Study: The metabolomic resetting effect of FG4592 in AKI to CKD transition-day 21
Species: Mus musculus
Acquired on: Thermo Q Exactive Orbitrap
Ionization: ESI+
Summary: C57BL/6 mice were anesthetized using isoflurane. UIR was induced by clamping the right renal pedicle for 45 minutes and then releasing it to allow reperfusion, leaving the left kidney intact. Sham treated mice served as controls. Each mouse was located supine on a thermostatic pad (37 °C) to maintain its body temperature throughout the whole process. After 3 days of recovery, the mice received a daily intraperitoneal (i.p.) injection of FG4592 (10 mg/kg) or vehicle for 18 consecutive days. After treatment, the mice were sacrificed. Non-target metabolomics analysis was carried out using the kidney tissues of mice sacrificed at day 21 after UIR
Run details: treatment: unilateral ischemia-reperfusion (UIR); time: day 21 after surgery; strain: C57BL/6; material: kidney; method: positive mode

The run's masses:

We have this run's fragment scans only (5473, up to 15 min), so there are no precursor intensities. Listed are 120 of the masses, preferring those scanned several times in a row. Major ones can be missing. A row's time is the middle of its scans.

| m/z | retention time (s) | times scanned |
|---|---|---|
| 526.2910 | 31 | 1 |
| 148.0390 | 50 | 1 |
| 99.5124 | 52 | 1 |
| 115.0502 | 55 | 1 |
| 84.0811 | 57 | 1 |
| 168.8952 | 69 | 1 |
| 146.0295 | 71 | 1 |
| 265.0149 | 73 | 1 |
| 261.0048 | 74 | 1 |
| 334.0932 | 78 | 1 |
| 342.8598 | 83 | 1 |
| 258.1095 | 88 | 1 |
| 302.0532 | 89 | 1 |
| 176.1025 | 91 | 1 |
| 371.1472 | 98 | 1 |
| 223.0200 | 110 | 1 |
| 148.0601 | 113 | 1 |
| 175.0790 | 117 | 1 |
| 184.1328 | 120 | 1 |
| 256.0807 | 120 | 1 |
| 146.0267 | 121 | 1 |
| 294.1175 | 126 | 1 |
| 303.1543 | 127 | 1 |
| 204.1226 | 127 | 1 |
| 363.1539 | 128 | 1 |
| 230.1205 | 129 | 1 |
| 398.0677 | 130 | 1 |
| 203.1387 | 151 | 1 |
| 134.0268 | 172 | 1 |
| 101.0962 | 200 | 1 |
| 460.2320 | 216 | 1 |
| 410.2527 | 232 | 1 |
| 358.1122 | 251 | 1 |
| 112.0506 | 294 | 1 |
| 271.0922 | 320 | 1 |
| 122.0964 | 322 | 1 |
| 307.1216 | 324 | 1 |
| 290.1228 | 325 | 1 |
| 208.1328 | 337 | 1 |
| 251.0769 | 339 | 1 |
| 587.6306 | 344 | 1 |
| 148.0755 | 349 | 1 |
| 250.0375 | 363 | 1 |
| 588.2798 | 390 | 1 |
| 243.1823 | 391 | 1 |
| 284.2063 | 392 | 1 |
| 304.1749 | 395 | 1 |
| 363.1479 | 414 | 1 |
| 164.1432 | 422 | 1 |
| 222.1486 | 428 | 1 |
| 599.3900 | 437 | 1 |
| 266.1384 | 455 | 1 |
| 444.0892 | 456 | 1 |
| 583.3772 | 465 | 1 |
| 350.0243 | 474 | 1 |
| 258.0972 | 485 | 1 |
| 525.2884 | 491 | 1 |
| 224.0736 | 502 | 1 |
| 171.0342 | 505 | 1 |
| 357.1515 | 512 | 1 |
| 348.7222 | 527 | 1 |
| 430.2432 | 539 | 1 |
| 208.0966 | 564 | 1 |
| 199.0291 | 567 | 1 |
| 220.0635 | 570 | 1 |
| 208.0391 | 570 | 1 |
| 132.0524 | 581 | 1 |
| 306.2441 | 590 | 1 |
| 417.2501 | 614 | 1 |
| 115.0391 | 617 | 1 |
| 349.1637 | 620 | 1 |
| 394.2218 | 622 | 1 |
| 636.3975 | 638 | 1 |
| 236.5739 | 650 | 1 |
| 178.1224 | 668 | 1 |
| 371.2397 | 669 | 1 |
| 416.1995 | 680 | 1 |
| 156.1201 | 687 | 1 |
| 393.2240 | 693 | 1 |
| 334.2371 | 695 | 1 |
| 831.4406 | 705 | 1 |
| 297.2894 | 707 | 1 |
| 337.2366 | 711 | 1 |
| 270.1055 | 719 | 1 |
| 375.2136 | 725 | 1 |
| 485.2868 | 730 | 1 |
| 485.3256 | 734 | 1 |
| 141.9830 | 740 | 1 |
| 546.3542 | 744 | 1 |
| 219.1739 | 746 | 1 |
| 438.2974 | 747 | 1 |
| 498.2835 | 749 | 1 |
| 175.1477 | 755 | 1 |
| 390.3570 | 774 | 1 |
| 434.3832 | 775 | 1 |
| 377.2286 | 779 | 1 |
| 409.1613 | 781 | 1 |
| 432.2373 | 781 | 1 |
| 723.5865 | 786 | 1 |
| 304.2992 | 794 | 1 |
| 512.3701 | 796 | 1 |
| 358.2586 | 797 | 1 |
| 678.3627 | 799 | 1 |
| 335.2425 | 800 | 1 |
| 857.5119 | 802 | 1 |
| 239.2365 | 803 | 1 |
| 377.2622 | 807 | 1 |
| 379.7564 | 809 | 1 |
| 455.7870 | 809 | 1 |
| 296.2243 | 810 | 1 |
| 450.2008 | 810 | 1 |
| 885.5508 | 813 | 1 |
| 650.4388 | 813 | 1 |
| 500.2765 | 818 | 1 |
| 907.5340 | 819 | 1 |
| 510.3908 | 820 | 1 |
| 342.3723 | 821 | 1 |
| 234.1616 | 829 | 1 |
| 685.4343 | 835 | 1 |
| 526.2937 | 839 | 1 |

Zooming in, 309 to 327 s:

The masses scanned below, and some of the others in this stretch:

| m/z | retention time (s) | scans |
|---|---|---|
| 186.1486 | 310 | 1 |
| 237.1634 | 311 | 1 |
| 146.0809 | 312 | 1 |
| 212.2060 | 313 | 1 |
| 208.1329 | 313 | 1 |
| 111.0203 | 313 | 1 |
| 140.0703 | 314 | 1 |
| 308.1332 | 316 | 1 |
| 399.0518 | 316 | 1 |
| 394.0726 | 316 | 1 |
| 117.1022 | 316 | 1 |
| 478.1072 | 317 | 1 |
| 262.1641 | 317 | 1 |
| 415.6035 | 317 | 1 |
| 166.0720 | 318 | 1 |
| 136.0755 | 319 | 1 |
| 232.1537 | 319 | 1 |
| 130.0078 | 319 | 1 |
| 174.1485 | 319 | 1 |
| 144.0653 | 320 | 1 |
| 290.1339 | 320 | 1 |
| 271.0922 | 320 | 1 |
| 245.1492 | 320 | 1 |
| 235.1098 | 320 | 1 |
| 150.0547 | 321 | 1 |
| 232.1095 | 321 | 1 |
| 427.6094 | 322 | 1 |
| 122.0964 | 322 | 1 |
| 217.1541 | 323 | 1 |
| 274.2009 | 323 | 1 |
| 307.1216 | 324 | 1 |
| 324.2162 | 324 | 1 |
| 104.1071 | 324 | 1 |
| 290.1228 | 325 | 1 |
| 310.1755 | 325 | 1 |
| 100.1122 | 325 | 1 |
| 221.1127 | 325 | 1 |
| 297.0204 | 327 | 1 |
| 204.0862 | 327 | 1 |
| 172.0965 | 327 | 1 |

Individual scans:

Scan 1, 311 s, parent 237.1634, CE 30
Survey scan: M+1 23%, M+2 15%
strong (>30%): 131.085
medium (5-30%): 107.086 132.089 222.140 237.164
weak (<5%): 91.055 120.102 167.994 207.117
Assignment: Ion formula C18H21+; adduct and structure open. (p = 0.99).
Peak formulas, by exact mass:
  107.086 C8H11+ (loss of C10H10)
  131.085 C10H11+ (loss of C8H10)
  237.164 C18H21+ (precursor)

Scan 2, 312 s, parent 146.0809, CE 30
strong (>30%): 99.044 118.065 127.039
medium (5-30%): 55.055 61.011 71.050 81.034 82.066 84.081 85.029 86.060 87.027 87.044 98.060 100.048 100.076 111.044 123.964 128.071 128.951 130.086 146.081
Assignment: Ion formula C6H12NO3+; adduct and structure open. (p = 0.98).
Peak formulas, by exact mass:
  55.055 C4H7+ (loss of C2H5NO3)
  71.050 C4H7O+ (loss of C2H5NO2)
  81.034 C5H5O+
  82.066 C5H8N+ (loss of CH2O2 + H2O)
  84.081 C5H10N+ (loss of CH2O3)
  85.029 C4H5O2+ (loss of C2H7NO)
  86.060 C4H8NO+ (loss of C2H4O2)
  87.044 C4H7O2+ (loss of C2H5NO)
  98.060 C5H8NO+ (loss of CH4O2)
  99.044 C5H7O2+ (loss of CH5NO)
  100.076 C5H10NO+ (loss of CH2O2)
  111.044 C6H7O2+ (loss of H2O + NH3)
  128.071 C6H10NO2+ (loss of H2O)
  146.081 C6H12NO3+ (precursor)

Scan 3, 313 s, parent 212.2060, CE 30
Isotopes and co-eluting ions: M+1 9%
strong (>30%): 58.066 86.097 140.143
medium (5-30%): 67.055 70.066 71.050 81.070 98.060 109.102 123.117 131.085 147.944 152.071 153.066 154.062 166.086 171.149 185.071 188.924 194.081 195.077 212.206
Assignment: No confident match or formula.

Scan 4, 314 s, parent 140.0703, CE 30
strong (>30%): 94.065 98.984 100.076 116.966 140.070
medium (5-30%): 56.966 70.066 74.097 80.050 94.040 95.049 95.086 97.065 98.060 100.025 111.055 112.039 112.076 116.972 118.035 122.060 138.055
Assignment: Ion formula C7H10NO2+; adduct and structure open. (p = 0.94).
Peak formulas, by exact mass:
  70.066 C4H8N+ (loss of C3H2O2)
  80.050 C5H6N+ (loss of C2H4O2)
  94.065 C6H8N+ (loss of CH2O2)
  95.049 C6H7O+ (loss of CH3NO)
  97.065 C6H9O+ (loss of HNCO)
  98.060 C5H8NO+ (loss of C2H2O)
  112.039 C5H6NO2+ (loss of C2H4)
  112.076 C6H10NO+ (loss of CO)
  122.060 C7H8NO+ (loss of H2O)
  140.070 C7H10NO2+ (precursor)

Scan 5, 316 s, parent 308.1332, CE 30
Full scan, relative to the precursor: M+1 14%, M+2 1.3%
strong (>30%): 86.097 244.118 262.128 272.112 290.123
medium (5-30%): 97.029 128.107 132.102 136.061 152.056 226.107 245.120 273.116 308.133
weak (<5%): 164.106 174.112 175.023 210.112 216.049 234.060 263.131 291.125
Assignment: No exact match. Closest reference: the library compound, CC(C)CC(NC(C=O)C(O)C(O)C(O)CO)C(=O)O ([M+H]+ 294.1547), shifted by +13.9793 (+O -H2). Likely C12H21NO8, observed as [M+H]+. The link is tentative.
Peak formulas, by exact mass:
  86.097 C5H12N+
  97.029 C5H5O2+
  128.107 C7H14NO+ (loss of C5H8O7)
  132.102 C6H14NO2+ (loss of C6H8O6)
  164.106 C10H14NO+
  174.112 C8H16NO3+ (loss of C4H6O5)
  210.112 C11H16NO3+
  226.107 C11H16NO4+
  244.118 C11H18NO5+ (loss of CH2O2 + H2O)
  262.128 C11H20NO6+ (loss of CH2O2)
  272.112 C12H18NO6+ (loss of 2 H2O)
  290.123 C12H20NO7+ (loss of H2O)
  308.133 C12H22NO8+ (precursor)

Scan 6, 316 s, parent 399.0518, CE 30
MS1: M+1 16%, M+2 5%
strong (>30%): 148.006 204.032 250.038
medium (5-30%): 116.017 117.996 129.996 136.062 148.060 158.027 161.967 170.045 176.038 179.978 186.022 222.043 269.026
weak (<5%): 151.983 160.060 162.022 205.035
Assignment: Likely formula C12H18N2O9S2 ([M+H]+, ion C12H19N2O9S2+). (p = 0.97). Class: Carboxylic acids and derivatives.
Chance of each structure for C12H18N2O9S2 [M+H]+:
  0.13 O=CNC(CSSCC(NC(CCC(=O)O)C(=O)O)C(=O)O)C(=O)O (in silico)
  0.87 none of these
Peak formulas, by exact mass:
  116.017 C4H6NOS+
  117.996 C3H4NO2S+
  129.996 C4H4NO2S+
  148.006 C4H6NO3S+
  148.060 C5H10NO4+
  158.027 C6H8NO2S+
  170.045 C7H8NO4+
  176.038 C6H10NO3S+
  186.022 C7H8NO3S+
  204.032 C7H10NO4S+ (loss of C5H9NO5S)
  222.043 C7H12NO5S+ (loss of C5H7NO4S)
  250.038 C8H12NO6S+ (loss of C4H7NO3S)
  269.026 C7H13N2O5S2+ (loss of C5H6O4)

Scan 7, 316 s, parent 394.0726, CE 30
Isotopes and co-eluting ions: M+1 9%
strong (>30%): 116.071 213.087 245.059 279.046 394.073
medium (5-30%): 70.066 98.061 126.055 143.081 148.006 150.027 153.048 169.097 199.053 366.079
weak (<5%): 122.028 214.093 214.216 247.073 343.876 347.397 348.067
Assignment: Best ion formula, uncertain: C13H20N3O7S2+. This ion alone may not settle the call. (p = 0.57).
Peak formulas, by exact mass:
  70.066 C4H8N+
  98.061 C5H8NO+
  116.071 C5H10NO2+
  122.028 C3H8NO2S+
  126.055 C6H8NO2+
  143.081 C6H11N2O2+
  148.006 C4H6NO3S+
  153.048 C7H9N2S+
  169.097 C8H13N2O2+
  199.053 C8H11N2O2S+ (loss of C5H9NO5S)
  213.087 C9H13N2O4+ (loss of C4H7NO3S2)
  214.093 C6H16NO7+ (loss of C7H4N2S2)
  245.059 C9H13N2O4S+ (loss of C4H7NO3S)
  366.079 C12H20N3O6S2+ (loss of CO)
  394.073 C13H20N3O7S2+ (precursor)

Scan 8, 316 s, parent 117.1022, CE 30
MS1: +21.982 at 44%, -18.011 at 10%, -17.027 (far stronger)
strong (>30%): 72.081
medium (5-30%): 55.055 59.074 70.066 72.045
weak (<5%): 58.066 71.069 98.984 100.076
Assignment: Ion formula C5H13N2O+; adduct and structure open. (p = 1.00).
Peak formulas, by exact mass:
  55.055 C4H7+ (loss of CH6N2O)
  58.066 C3H8N+ (loss of C2H5NO)
  70.066 C4H8N+ (loss of CH5NO)
  72.045 C3H6NO+ (loss of C2H7N)
  72.081 C4H10N+ (loss of CH3NO)

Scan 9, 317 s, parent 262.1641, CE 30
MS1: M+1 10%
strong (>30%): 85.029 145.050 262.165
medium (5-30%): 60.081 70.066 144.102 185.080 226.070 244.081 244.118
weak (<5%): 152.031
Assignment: Fragments are those of a acylcarnitine. Mass fits CAR 5:0;O, C12H23NO5, as [M+H]+.
Peak formulas, by exact mass:
  60.081 C3H10N+
  70.066 C4H8N+ (loss of C8H16O5)
  85.029 C4H5O2+ (loss of C8H19NO3)
  144.102 C7H14NO2+ (loss of C5H10O3)
  145.050 C6H9O4+ (loss of C6H15NO)
  185.080 C9H13O4+
  262.165 C12H24NO5+ (precursor)

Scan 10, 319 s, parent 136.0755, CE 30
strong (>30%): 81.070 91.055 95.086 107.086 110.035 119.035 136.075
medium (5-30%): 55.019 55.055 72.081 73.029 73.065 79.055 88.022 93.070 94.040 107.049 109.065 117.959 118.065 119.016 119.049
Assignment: Ion formula C8H10NO+; adduct and structure open. Possibly formed in the source. (p = 0.98).
Peak formulas, by exact mass:
  55.019 C3H3O+ (loss of C5H7N)
  55.055 C4H7+ (loss of C4H3NO)
  79.055 C6H7+ (loss of C2H3NO)
  81.070 C6H9+ (loss of C2HNO)
  91.055 C7H7+ (loss of CH3NO)
  93.070 C7H9+ (loss of HNCO)
  107.049 C7H7O+ (loss of CH3N)
  109.065 C7H9O+ (loss of HCN)
  118.065 C8H8N+ (loss of H2O)
  119.049 C8H7O+ (loss of NH3)
  136.075 C8H10NO+ (precursor)

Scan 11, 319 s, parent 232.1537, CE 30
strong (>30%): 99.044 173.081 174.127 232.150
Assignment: Ion formula C11H22NO4+; adduct and structure open. (p = 0.93).
Peak formulas, by exact mass:
  99.044 C5H7O2+ (loss of C6H15NO2)
  173.081 C8H13O4+ (loss of C3H9N)

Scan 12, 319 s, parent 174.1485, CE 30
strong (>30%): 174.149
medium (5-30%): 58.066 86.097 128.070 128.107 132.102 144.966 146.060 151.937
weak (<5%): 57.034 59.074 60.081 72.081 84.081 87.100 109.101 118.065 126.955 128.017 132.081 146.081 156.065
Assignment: Ion formula C9H20NO2+; adduct and structure open. (p = 0.99).
Peak formulas, by exact mass:
  57.034 C3H5O+ (loss of C6H15NO)
  58.066 C3H8N+ (loss of C6H12O2)
  60.081 C3H10N+ (loss of C6H10O2)
  72.081 C4H10N+ (loss of C5H10O2)
  84.081 C5H10N+ (loss of C4H10O2)
  86.097 C5H12N+ (loss of C4H8O2)
  109.101 C8H13+
  128.107 C7H14NO+ (loss of C2H6O)
  132.102 C6H14NO2+ (loss of C3H6)
  174.149 C9H20NO2+ (precursor)

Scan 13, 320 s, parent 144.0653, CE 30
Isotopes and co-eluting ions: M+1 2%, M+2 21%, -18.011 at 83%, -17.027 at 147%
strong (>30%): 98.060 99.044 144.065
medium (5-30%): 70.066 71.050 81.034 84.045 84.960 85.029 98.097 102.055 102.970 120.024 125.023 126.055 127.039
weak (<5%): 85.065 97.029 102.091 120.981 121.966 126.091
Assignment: Ion formula C6H10NO3+; adduct and structure open. (p = 0.98).
Peak formulas, by exact mass:
  70.066 C4H8N+ (loss of C2H2O3)
  71.050 C4H7O+ (loss of C2H3NO2)
  81.034 C5H5O+ (loss of CH5NO2)
  84.045 C4H6NO+ (loss of C2H4O2)
  85.029 C4H5O2+ (loss of C2H5NO)
  97.029 C5H5O2+ (loss of CH5NO)
  98.060 C5H8NO+ (loss of CH2O2)
  99.044 C5H7O2+ (loss of CH3NO)
  102.055 C4H8NO2+ (loss of C2H2O)
  126.055 C6H8NO2+ (loss of H2O)
  127.039 C6H7O3+ (loss of NH3)
  144.065 C6H10NO3+ (precursor)

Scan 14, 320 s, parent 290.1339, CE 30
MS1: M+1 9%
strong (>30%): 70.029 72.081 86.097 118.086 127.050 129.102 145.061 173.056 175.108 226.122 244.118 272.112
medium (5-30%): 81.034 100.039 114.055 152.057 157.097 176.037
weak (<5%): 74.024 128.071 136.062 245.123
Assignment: Likely formula C11H19N3O6 ([M+H]+, ion C11H20N3O6+). (p = 0.96).
Chance of each structure for C11H19N3O6 [M+H]+:
  0.14 Asp-Gly-Val, CC(C)C(NC(=O)CNC(=O)C(N)CC(=O)O)C(=O)O
  0.04 CC(C)C(NC(=O)CNC(=O)CC(N)C(=O)O)C(=O)O (in silico)
  0.82 none of these
Peak formulas, by exact mass:
  70.029 C3H4NO+
  72.081 C4H10N+
  74.024 C2H4NO2+
  81.034 C5H5O+
  86.097 C5H12N+
  100.039 C4H6NO2+ (loss of C7H14N2O4)
  114.055 C5H8NO2+ (loss of C6H12N2O4)
  118.086 C5H12NO2+ (loss of C6H8N2O4)
  127.050 C5H7N2O2+ (loss of C6H13NO4)
  129.102 C6H13N2O+ (loss of C5H7NO5)
  145.061 C5H9N2O3+ (loss of C6H11NO3)
  157.097 C7H13N2O2+ (loss of C4H7NO4)
  173.056 C6H9N2O4+ (loss of C5H11NO2)
  175.108 C7H15N2O3+ (loss of C4H5NO3)

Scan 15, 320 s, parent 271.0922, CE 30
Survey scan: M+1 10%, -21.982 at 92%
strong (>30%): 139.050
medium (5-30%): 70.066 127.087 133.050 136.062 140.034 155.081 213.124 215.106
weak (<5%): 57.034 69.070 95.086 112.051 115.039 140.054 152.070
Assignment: Ion formula C11H15N2O6+; adduct and structure open. (p = 1.00).
Chance of each structure for C11H14N2O6 [M+H]+:
  0.15 1 Beta-ribofuranosylpyridin-4-one 3-carboxamide, NC(=O)c1cn(C2OC(CO)C(O)C2O)ccc1=O
  0.07 NC(=O)c1cccn(C2OC(CO)C(O)C2O)c1=O
  0.78 none of these
Peak formulas, by exact mass:
  70.066 C4H8N+
  127.087 C6H11N2O+ (loss of C5H4O5)
  133.050 C5H9O4+ (loss of C6H6N2O2)
  139.050 C6H7N2O2+ (loss of C5H8O4)
  140.034 C6H6NO3+ (loss of C5H9NO3)
  155.081 C7H11N2O2+ (loss of C4H4O4)

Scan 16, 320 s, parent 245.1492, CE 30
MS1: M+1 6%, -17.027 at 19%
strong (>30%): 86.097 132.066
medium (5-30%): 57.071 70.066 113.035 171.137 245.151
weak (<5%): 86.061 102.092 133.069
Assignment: Likely formula C11H20N2O4 ([M+H]+, ion C11H21N2O4+). (p = 0.97).
Chance of each structure for C11H20N2O4 [M+H]+:
  0.14 CC(C)CC(N)C(=O)N1CC(O)CC1C(=O)O
  0.10 isoleucyl-hydroxyproline, CCC(C)C(N)C(=O)N1CC(O)CC1C(=O)O
  0.76 none of these
Peak formulas, by exact mass:
  57.071 C4H9+ (loss of C7H12N2O4)
  70.066 C4H8N+ (loss of C7H13NO4)
  86.061 C4H8NO+ (loss of C7H13NO3)
  86.097 C5H12N+ (loss of C6H9NO4)
  102.092 C5H12NO+ (loss of C6H9NO3)
  113.035 C4H5N2O2+ (loss of C7H16O2)
  132.066 C5H10NO3+ (loss of C6H11NO)
  171.137 C10H19O2+ (loss of CH2N2O2)
  245.151 C11H21N2O4+ (precursor)

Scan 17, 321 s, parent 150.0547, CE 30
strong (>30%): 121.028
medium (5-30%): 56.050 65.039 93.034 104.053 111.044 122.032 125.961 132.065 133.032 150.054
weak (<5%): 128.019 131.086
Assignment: Ion formula C8H8NO2+; adduct and structure open. (p = 1.00).
Peak formulas, by exact mass:
  65.039 C5H5+ (loss of C3H3NO2)
  93.034 C6H5O+ (loss of C2H3NO)
  111.044 C6H7O2+ (loss of C2HN)
  121.028 C7H5O2+ (loss of CH3N)
  150.054 C8H8NO2+ (precursor)

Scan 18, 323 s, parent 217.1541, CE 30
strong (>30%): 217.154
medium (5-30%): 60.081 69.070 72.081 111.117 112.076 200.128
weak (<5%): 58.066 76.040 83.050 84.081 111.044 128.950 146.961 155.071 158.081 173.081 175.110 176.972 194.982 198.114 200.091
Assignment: Ion formula C10H21N2O3+; adduct and structure open. (p = 1.00).
Peak formulas, by exact mass:
  58.066 C3H8N+ (loss of C7H13NO3)
  60.081 C3H10N+ (loss of C7H11NO3)
  69.070 C5H9+ (loss of C5H12N2O3)
  72.081 C4H10N+ (loss of C6H11NO3)
  76.040 C2H6NO2+ (loss of C8H15NO)
  83.050 C5H7O+ (loss of C5H14N2O2)
  84.081 C5H10N+ (loss of C5H11NO3)
  111.044 C6H7O2+
  111.117 C8H15+ (loss of C2H6N2O3)
  112.076 C6H10NO+ (loss of C4H11NO2)
  158.081 C7H12NO3+ (loss of C3H9N)
  200.128 C10H18NO3+ (loss of NH3)
  217.154 C10H21N2O3+ (precursor)

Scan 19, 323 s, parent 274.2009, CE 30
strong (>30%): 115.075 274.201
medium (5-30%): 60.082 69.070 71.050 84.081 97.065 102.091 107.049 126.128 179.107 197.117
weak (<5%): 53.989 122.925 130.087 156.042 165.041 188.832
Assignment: Ion formula C14H28NO4+; adduct and structure open. (p = 0.94).
Peak formulas, by exact mass:
  60.082 C3H10N+
  69.070 C5H9+
  71.050 C4H7O+
  84.081 C5H10N+ (loss of C9H18O4)
  97.065 C6H9O+ (loss of C8H19NO3)
  102.091 C5H12NO+ (loss of C9H16O3)
  107.049 C7H7O+
  115.075 C6H11O2+ (loss of C8H17NO2)
  126.128 C8H16N+ (loss of C6H12O4)
  179.107 C11H15O2+
  197.117 C11H17O3+
  274.201 C14H28NO4+ (precursor)

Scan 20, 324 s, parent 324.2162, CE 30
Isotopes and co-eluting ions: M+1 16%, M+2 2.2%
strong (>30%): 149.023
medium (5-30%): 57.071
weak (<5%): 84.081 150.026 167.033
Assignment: Likely formula C18H26O4 ([M+NH4]+, ion C18H30NO4+). (p = 0.96). Class: Benzene and substituted derivatives.
Peak formulas, by exact mass:
  57.071 C4H9+
  149.023 C8H5O3+

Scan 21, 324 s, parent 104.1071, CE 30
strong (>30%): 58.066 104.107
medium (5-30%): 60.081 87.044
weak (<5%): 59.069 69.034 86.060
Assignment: Ion formula C5H14NO+; adduct and structure open. (p = 1.00). Class: Organonitrogen compounds.
Peak formulas, by exact mass:
  58.066 C3H8N+ (loss of C2H6O)
  60.081 C3H10N+ (loss of C2H4O)
  104.107 C5H14NO+ (precursor)

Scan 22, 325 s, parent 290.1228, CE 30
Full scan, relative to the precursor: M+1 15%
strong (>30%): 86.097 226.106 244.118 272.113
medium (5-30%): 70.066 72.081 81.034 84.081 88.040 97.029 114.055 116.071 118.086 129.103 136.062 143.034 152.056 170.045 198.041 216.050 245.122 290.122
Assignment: Ion formula C12H20NO7+; adduct and structure open. (p = 1.00). Class: Carboxylic acids and derivatives.
Peak formulas, by exact mass:
  70.066 C4H8N+
  72.081 C4H10N+
  81.034 C5H5O+
  84.081 C5H10N+
  86.097 C5H12N+
  88.040 C3H6NO2+
  97.029 C5H5O2+ (loss of C7H15NO5)
  114.055 C5H8NO2+ (loss of C7H12O5)
  116.071 C5H10NO2+ (loss of C7H10O5)
  118.086 C5H12NO2+ (loss of C7H8O5)
  143.034 C6H7O4+ (loss of C6H13NO3)
  152.056 C4H10NO5+ (loss of C8H10O2)
  170.045 C7H8NO4+ (loss of C5H12O3)
  216.050 C8H10NO6+ (loss of C4H10O)
  244.118 C11H18NO5+ (loss of CH2O2)
  272.113 C12H18NO6+ (loss of H2O)
  290.122 C12H20NO7+ (precursor)

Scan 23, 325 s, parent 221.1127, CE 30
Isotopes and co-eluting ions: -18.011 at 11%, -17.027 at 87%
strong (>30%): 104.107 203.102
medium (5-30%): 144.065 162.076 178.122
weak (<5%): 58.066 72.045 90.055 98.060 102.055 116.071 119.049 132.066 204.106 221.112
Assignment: Likely formula C8H16N2O5 ([M+H]+, ion C8H17N2O5+). (p = 0.85).
Chance of each structure for C8H16N2O5 [M+H]+:
  0.08 5-amino-2-(2,3-dihydroxypropylamino)-5-oxopentanoic acid, NC(=O)CCC(NCC(O)CO)C(=O)O
  0.06 CC(NC(CCC(N)=O)C(=O)O)C(O)O
  0.86 none of these
Peak formulas, by exact mass:
  58.066 C3H8N+ (loss of C5H9NO5)
  104.107 C5H14NO+ (loss of C3H3NO4)
  132.066 C5H10NO3+ (loss of C3H7NO2)
  144.065 C6H10NO3+ (loss of C2H7NO2)
  162.076 C6H12NO4+ (loss of C2H5NO)
  203.102 C8H15N2O4+ (loss of H2O)
  221.112 C8H17N2O5+ (precursor)

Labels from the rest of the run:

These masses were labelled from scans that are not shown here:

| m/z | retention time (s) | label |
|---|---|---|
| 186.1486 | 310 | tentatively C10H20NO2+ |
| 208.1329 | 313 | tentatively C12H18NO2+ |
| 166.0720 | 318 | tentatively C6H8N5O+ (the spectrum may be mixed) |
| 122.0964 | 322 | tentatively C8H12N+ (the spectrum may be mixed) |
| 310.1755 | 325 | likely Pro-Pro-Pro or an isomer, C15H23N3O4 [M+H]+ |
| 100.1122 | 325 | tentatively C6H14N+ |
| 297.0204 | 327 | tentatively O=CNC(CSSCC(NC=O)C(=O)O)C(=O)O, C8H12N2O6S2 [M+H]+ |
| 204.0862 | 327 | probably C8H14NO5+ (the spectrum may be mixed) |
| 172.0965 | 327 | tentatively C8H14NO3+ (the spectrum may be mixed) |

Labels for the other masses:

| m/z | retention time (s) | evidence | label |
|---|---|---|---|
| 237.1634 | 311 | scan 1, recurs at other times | C18H21+ (perhaps background, or a peak's tail) |
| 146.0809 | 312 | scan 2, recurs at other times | C6H12NO3+ (perhaps background, or a peak's tail) |
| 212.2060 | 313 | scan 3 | unknown |
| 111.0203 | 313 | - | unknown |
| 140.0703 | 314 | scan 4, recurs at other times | C7H10NO2+ (perhaps background, or a peak's tail) |
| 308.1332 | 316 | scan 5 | probably C12H21NO8 [M+H]+ |
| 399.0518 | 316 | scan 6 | probably C12H18N2O9S2 [M+H]+ |
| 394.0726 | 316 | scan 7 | tentatively C13H20N3O7S2+ |
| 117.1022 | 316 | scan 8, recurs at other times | C5H13N2O+ (perhaps background, or a peak's tail) |
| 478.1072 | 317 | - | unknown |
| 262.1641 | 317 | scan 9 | CAR 5:0;O, C12H23NO5 [M+H]+ |
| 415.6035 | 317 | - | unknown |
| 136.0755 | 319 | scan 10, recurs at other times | C8H10NO+ (perhaps background, or a peak's tail) |
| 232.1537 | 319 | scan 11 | C11H22NO4+ |
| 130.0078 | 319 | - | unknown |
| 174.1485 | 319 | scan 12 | C9H20NO2+ |
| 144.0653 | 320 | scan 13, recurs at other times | C6H10NO3+ (perhaps background, or a peak's tail) |
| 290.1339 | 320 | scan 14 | probably C11H19N3O6 [M+H]+ |
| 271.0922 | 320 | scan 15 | C11H15N2O6+ |
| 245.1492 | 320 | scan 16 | probably C11H20N2O4 [M+H]+ |
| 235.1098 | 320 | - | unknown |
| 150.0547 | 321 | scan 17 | C8H8NO2+ |
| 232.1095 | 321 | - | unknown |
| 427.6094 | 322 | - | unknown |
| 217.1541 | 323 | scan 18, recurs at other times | C10H21N2O3+ (perhaps background, or a peak's tail) |
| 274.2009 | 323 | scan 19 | C14H28NO4+ |
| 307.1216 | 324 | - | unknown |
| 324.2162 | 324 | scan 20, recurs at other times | probably C18H26O4 [M+NH4]+ (perhaps background, or a peak's tail) |
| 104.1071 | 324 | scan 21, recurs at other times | C5H14NO+ (perhaps background, or a peak's tail) |
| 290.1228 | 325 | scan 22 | C12H20NO7+ |
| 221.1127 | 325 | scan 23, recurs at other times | probably C8H16N2O5 [M+H]+ (perhaps background, or a peak's tail) |